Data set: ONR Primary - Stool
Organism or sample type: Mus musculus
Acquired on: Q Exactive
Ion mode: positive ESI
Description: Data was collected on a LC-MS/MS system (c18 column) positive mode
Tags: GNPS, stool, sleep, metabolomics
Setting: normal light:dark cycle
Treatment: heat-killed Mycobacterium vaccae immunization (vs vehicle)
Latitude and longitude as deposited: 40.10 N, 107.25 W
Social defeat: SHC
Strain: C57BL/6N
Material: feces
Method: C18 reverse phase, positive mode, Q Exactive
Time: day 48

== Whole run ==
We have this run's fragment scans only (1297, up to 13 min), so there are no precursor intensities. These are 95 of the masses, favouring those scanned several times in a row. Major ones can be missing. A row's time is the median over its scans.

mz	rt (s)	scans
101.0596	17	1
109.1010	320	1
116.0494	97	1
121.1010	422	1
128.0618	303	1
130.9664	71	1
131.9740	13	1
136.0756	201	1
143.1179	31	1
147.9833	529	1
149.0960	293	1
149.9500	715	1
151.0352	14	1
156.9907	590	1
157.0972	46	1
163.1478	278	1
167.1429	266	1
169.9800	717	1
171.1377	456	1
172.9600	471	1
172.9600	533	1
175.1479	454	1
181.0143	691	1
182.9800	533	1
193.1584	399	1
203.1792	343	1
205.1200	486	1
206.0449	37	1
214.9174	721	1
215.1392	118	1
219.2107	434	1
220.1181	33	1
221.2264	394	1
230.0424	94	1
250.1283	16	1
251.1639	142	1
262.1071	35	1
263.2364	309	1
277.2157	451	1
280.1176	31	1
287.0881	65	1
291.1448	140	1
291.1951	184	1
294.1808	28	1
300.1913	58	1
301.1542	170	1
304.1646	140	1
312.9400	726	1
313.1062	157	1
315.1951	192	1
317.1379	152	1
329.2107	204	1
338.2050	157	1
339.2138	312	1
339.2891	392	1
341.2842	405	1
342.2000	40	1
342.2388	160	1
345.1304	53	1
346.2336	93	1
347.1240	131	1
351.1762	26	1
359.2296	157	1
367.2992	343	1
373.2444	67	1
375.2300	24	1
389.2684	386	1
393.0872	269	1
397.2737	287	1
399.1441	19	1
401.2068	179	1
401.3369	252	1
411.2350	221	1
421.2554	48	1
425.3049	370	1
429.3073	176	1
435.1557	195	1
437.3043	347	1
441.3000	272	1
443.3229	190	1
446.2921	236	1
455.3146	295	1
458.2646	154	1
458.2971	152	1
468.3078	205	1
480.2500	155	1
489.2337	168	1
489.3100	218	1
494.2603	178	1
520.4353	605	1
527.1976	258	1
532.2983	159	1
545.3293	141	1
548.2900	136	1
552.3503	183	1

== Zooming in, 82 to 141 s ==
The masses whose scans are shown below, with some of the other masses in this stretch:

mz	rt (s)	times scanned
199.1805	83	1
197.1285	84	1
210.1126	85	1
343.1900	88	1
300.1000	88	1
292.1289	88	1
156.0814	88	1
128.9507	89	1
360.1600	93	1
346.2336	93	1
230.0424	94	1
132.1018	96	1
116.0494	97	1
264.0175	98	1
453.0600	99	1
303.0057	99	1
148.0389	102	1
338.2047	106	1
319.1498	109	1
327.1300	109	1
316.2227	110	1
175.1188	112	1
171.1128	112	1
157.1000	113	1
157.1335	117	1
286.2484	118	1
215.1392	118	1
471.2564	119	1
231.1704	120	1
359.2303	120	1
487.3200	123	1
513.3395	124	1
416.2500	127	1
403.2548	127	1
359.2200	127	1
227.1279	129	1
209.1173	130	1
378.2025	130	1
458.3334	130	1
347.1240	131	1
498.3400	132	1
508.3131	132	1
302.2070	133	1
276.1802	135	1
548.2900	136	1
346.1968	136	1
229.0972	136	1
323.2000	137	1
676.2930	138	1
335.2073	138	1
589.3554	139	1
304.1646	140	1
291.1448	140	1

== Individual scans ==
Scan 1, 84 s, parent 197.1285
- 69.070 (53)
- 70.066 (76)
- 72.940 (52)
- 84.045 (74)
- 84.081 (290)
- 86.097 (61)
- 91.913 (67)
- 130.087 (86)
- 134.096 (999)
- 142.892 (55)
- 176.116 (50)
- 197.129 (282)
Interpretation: Tentatively alpha-Amino-1H-pyrrole-1-hexanoic acid, NC(CCCCn1cccc1)C(=O)O (C10H16N2O2, [M+H]+). Likely class: Carboxylic acids and derivatives.
Chance of each structure for C10H16N2O2 [M+H]+: 0.70 alpha-Amino-1H-pyrrole-1-hexanoic acid, NC(CCCCn1cccc1)C(=O)O; 0.30 something else
Annotated peaks: m/z 69.070 C5H9+; m/z 70.066 C4H8N+; m/z 84.045 C4H6NO+; m/z 84.081 C5H10N+; m/z 86.097 C5H12N+; m/z 130.087 C6H12NO2+ loss of C4H5N; m/z 134.096 C9H12N+ loss of CH5NO2; m/z 197.129 precursor

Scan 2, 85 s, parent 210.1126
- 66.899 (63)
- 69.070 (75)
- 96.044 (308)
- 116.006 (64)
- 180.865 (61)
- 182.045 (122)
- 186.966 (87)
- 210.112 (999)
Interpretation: Tentative composition C11H16NO3+. A better scan would help confirm this.

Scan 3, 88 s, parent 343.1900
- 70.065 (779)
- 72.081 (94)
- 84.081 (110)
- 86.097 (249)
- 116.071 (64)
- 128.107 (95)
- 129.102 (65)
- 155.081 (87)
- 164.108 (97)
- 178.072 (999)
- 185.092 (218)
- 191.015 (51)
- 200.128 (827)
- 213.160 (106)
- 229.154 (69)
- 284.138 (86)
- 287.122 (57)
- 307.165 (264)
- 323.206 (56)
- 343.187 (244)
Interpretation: By mass alone: 164.108 C10H14NO+, 155.081 C7H11N2O2+, 128.107 C7H14NO+, 86.097 C5H12N+, 84.081 C5H10N+, 72.081 C4H10N+, 70.065 C4H8N+.

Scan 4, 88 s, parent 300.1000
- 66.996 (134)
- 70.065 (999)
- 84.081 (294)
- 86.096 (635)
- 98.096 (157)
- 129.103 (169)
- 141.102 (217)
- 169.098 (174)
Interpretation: By mass alone: 169.098 C8H13N2O2+, 141.102 C7H13N2O+, 129.103 C6H13N2O+, 98.096 C6H12N+, 86.096 C5H12N+, 84.081 C5H10N+, 70.065 C4H8N+. Ranked ion formulas (unconfirmed): C12H18N3O4S+ 0.13.

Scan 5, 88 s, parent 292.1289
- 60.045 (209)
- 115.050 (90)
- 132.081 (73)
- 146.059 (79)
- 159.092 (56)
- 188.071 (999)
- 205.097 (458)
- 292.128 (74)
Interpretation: Likely NC(CO)C(=O)NC(Cc1c[nH]c2ccccc12)C(=O)O or a close isomer (C14H17N3O4, [M+H]+).
Annotated peaks: m/z 60.045 C2H6NO+; m/z 115.050 C4H7N2O2+; m/z 132.081 C9H10N+; m/z 146.059 C9H8NO+; m/z 159.092 C10H11N2+; m/z 188.071 C11H10NO2+; m/z 205.097 C11H13N2O2+ loss of C3H5NO2; m/z 292.128 precursor

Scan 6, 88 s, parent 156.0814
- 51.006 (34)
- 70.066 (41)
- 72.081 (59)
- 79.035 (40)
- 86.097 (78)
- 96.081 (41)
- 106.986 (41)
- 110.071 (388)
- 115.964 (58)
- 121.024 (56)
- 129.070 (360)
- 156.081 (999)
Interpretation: Tentative composition C11H10N+.

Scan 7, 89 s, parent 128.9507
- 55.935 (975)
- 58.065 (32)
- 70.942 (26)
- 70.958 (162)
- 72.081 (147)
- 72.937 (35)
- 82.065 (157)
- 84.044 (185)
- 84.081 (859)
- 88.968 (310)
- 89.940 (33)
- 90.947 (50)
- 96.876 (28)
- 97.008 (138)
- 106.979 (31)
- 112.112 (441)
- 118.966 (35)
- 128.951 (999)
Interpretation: Reads as inorganic or metal-containing ion.

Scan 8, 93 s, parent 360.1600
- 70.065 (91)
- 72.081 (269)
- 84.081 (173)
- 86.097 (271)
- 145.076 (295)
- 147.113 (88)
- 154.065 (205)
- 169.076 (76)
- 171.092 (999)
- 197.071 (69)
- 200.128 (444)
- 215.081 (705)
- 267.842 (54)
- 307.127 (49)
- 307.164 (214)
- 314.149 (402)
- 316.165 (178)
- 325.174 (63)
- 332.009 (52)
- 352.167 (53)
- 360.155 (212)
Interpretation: By mass alone: 171.092 C11H11N2+, 147.113 C6H15N2O2+, 145.076 C9H9N2+, 86.097 C5H12N+, 84.081 C5H10N+, 72.081 C4H10N+, 70.065 C4H8N+.

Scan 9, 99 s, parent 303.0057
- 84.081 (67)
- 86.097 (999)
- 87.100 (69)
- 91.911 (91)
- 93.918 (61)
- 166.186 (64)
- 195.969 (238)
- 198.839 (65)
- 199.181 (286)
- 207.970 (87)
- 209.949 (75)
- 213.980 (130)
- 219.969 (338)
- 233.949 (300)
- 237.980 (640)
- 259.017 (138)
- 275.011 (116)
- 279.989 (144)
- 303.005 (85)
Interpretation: Reads as inorganic or metal-containing ion.

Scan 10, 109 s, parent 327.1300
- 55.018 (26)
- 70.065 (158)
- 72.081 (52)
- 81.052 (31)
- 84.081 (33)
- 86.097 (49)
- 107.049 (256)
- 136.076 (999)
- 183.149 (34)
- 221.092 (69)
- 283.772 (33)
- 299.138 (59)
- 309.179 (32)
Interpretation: By mass alone: 136.076 C8H10NO+, 107.049 C7H7O+, 72.081 C4H10N+, 70.065 C4H8N+. Ranked ion formulas (unconfirmed): C13H19N4O6+ 0.22.

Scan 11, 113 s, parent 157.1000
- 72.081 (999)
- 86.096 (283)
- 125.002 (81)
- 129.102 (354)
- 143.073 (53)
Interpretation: No annotation.

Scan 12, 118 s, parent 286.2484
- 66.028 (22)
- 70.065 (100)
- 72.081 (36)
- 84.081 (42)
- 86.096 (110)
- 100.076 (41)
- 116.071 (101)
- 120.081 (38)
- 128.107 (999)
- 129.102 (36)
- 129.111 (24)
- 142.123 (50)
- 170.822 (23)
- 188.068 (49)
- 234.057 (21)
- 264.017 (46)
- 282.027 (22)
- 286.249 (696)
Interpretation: Likely formula C15H31N3O2 ([M+H]+, ion C15H32N3O2+).
Chance of each structure for C15H31N3O2 [M+H]+: 0.09 CCCC(=O)NCCCCNCCCNC(=O)CCC (in silico); 0.06 CC(C)C(=O)NCCCCNCCCNC(=O)C(C)C (in silico); 0.85 something else
Annotated peaks: m/z 70.065 C4H8N+; m/z 84.081 C5H10N+; m/z 86.096 C5H12N+; m/z 100.076 C5H10NO+; m/z 116.071 C5H10NO2+; m/z 128.107 C7H14NO+; m/z 142.123 C8H16NO+; m/z 286.249 precursor

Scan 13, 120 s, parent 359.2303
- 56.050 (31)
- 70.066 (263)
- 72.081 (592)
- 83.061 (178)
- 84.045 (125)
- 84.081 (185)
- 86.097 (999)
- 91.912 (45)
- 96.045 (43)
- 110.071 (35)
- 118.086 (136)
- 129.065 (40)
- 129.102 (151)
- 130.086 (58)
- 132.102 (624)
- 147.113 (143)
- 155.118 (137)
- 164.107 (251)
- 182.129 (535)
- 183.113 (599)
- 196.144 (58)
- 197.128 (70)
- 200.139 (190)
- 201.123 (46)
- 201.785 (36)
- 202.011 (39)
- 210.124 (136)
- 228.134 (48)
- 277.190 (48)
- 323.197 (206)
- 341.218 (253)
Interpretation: [M+H]+ of C16H30N4O5; a weak lead is Gln-Val-Leu, CC(C)CC(NC(=O)C(NC(=O)C(N)CCC(N)=O)C(C)C)C(=O)O or something close to it.
Chance of each structure for C16H30N4O5 [M+H]+: 0.33 Gln-Val-Leu, CC(C)CC(NC(=O)C(NC(=O)C(N)CCC(N)=O)C(C)C)C(=O)O; 0.12 Gln-Val-Ile, CCC(C)C(NC(=O)C(NC(=O)C(N)CCC(N)=O)C(C)C)C(=O)O; 0.55 something else
Annotated peaks: m/z 70.066 C4H8N+; m/z 72.081 C4H10N+; m/z 83.061 C4H7N2+; m/z 84.045 C4H6NO+; m/z 84.081 C5H10N+; m/z 86.097 C5H12N+; m/z 96.045 C5H6NO+; m/z 118.086 C5H12NO2+; m/z 129.102 C6H13N2O+; m/z 130.086 C6H12NO2+; m/z 132.102 C6H14NO2+; m/z 147.113 C6H15N2O2+; m/z 155.118 C8H15N2O+; m/z 164.107 C10H14NO+; m/z 182.129 C9H16N3O+; m/z 183.113 C9H15N2O2+; m/z 196.144 C10H18N3O+; m/z 197.128 C10H17N2O2+; m/z 200.139 C9H18N3O2+; m/z 201.123 C9H17N2O3+; m/z 210.124 C10H16N3O2+; m/z 228.134 C10H18N3O3+; m/z 341.218 C16H29N4O4+ loss of H2O

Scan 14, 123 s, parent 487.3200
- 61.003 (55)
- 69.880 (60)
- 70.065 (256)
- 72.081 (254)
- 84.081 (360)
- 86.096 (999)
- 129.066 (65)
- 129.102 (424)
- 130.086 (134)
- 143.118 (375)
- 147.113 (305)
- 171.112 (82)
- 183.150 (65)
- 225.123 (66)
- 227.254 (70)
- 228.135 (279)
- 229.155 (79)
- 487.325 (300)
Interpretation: Ranked ion formulas (unconfirmed): C25H47N2O5S+ 0.52. If C25H47N2O5S+: assigned product ions: 229.155 C11H21N2O3+, 225.123 C11H17N2O3+, 171.112 C8H15N2O2+, 147.113 C6H15N2O2+, 143.118 C7H15N2O+, 130.086 C6H12NO2+, 129.102 C6H13N2O+, 129.066 C5H9N2O2+, 86.096 C5H12N+, 84.081 C5H10N+, 72.081 C4H10N+, 70.065 C4H8N+.

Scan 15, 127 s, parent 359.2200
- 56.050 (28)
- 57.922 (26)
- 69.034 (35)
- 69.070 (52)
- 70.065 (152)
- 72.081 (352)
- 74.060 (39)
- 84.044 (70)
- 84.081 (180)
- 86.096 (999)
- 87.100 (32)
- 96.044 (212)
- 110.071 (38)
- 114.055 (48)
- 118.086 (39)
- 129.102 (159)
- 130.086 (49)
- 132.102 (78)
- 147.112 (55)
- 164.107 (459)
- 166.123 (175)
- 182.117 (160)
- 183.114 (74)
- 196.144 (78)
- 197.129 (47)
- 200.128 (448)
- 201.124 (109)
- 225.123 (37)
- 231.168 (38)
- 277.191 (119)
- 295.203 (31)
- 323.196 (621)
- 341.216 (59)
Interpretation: By mass alone: 166.123 C10H16NO+, 164.107 C10H14NO+, 147.112 C6H15N2O2+, 132.102 C6H14NO2+, 129.102 C6H13N2O+, 96.044 C5H6NO+, 86.096 C5H12N+, 84.081 C5H10N+, 84.044 C4H6NO+, 72.081 C4H10N+, 70.065 C4H8N+, 69.070 C5H9+.

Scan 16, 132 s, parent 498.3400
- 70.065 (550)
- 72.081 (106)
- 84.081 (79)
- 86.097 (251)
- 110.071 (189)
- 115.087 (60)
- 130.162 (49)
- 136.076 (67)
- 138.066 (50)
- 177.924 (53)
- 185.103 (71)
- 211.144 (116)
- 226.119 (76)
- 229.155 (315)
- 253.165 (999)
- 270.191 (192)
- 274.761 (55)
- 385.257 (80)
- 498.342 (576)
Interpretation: Tentative composition C23H44N7O5+.
Annotated peaks: m/z 70.065 C4H8N+; m/z 72.081 C4H10N+; m/z 84.081 C5H10N+; m/z 86.097 C5H12N+; m/z 110.071 C5H8N3+; m/z 115.087 C5H11N2O+; m/z 136.076 C8H10NO+; m/z 138.066 C6H8N3O+; m/z 185.103 C7H13N4O2+; m/z 211.144 C11H19N2O2+; m/z 226.119 C10H16N3O3+; m/z 229.155 C11H21N2O3+; m/z 253.165 C12H21N4O2+; m/z 270.191 C12H24N5O2+; m/z 498.342 precursor

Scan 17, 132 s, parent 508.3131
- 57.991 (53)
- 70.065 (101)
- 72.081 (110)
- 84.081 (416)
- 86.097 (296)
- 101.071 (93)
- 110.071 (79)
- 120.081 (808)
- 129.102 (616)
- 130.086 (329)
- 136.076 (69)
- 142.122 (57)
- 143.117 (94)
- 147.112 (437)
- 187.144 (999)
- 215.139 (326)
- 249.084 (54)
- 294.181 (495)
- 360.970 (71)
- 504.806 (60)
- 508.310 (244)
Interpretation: By mass alone: 147.112 C6H15N2O2+, 136.076 C8H10NO+, 130.086 C6H12NO2+, 129.102 C6H13N2O+, 120.081 C8H10N+, 110.071 C5H8N3+, 101.071 C4H9N2O+, 86.097 C5H12N+, 84.081 C5H10N+, 72.081 C4H10N+, 70.065 C4H8N+.

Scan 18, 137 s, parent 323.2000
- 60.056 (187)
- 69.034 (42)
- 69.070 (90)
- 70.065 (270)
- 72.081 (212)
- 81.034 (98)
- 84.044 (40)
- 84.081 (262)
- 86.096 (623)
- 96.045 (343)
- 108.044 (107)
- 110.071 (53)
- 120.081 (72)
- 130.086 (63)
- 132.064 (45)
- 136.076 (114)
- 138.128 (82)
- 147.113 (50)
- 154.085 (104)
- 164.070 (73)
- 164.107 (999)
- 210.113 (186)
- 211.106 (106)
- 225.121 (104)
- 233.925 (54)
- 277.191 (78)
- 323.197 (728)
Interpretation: By mass alone: 138.128 C9H16N+, 130.086 C6H12NO2+, 120.081 C8H10N+, 110.071 C5H8N3+, 108.044 C6H6NO+, 96.045 C5H6NO+, 86.096 C5H12N+, 84.081 C5H10N+, 81.034 C5H5O+, 72.081 C4H10N+, 70.065 C4H8N+, 69.070 C5H9+.

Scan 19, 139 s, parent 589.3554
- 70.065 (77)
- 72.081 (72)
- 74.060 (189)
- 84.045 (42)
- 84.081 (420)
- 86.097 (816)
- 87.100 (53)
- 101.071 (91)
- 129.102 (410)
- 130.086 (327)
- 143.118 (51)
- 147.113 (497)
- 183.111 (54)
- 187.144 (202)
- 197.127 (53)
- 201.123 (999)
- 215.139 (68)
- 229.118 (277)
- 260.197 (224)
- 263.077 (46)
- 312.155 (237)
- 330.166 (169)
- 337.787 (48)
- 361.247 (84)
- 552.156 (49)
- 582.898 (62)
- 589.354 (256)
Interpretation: Likely formula C26H48N6O9 ([M+H]+, ion C26H49N6O9+).
Chance of each structure for C26H48N6O9 [M+H]+: 0.22 CCC(C)C(NC(=O)C(N)C(C)O)C(=O)NC(CC(C)C)C(=O)NC(CC(=O)O)C(=O)NC(CCCCN)C(=O)O; 0.78 something else
Annotated peaks: m/z 70.065 C4H8N+; m/z 72.081 C4H10N+; m/z 74.060 C3H8NO+; m/z 84.045 C4H6NO+; m/z 84.081 C5H10N+; m/z 86.097 C5H12N+; m/z 101.071 C4H9N2O+; m/z 129.102 C6H13N2O+; m/z 130.086 C6H12NO2+; m/z 143.118 C7H15N2O+; m/z 147.113 C6H15N2O2+; m/z 187.144 C9H19N2O2+; m/z 201.123 C9H17N2O3+; m/z 215.139 C10H19N2O3+; m/z 229.118 C10H17N2O4+; m/z 260.197 C12H26N3O3+; m/z 312.155 C14H22N3O5+; m/z 330.166 C14H24N3O6+; m/z 589.354 precursor

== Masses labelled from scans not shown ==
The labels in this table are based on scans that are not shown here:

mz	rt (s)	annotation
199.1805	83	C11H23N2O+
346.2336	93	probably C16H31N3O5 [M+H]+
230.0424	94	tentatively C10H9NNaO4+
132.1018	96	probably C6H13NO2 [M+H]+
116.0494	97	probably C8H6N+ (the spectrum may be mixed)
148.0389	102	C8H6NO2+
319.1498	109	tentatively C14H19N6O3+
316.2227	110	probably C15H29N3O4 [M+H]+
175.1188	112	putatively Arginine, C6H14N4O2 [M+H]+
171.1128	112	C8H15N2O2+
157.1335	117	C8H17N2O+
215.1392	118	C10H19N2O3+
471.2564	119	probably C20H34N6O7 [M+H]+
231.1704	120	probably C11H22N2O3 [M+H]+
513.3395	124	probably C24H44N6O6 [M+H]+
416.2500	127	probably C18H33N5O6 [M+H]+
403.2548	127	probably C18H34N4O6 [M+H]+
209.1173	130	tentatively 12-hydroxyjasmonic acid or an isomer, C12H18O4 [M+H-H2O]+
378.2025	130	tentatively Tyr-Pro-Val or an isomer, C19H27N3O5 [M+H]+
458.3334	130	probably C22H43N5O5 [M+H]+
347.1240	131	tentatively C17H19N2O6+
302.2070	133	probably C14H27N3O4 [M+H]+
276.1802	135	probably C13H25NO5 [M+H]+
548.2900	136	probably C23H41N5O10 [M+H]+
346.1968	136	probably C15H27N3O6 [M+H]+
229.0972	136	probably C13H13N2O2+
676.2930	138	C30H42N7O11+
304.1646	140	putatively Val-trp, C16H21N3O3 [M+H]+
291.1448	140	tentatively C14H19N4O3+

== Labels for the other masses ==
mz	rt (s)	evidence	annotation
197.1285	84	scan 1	tentatively alpha-Amino-1H-pyrrole-1-hexanoic acid, C10H16N2O2 [M+H]+
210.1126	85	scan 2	tentatively C11H16NO3+
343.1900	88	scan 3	unlabelled
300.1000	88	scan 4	unlabelled
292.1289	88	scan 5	likely NC(CO)C(=O)NC(Cc1c[nH]c2ccccc12)C(=O)O or an isomer, C14H17N3O4 [M+H]+
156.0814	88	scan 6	tentatively C11H10N+
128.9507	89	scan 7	probably an inorganic or metal-containing ion
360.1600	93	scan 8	unlabelled
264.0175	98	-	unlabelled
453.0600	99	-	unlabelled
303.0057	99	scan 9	probably an inorganic or metal-containing ion
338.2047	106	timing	probably [M+Na]+ of the molecule that gives 316.2227 (C15H29N3O4)
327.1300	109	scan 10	unlabelled
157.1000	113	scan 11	unlabelled
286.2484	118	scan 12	probably C15H31N3O2 [M+H]+
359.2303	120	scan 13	tentatively Gln-Val-Leu or an isomer, C16H30N4O5 [M+H]+
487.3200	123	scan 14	unlabelled
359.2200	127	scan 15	unlabelled
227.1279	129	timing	probably [M+H]+ of the molecule that gives 209.1173 (tentatively 12-hydroxyjasmonic acid or an isomer)
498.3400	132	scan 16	tentatively C23H44N7O5+
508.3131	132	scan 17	unlabelled
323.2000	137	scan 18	unlabelled
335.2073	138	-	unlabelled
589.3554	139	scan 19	probably C26H48N6O9 [M+H]+

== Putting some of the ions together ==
- At 110 s, 2 masses probably come from one molecule, C15H29N3O4: 316.2227 [M+H]+ and 338.2047 [M+Na]+.
- At 130 s, 2 masses probably come from one molecule, tentatively 12-hydroxyjasmonic acid or an isomer (C12H18O4): 209.1173 [M+H-H2O]+ and 227.1279 [M+H]+.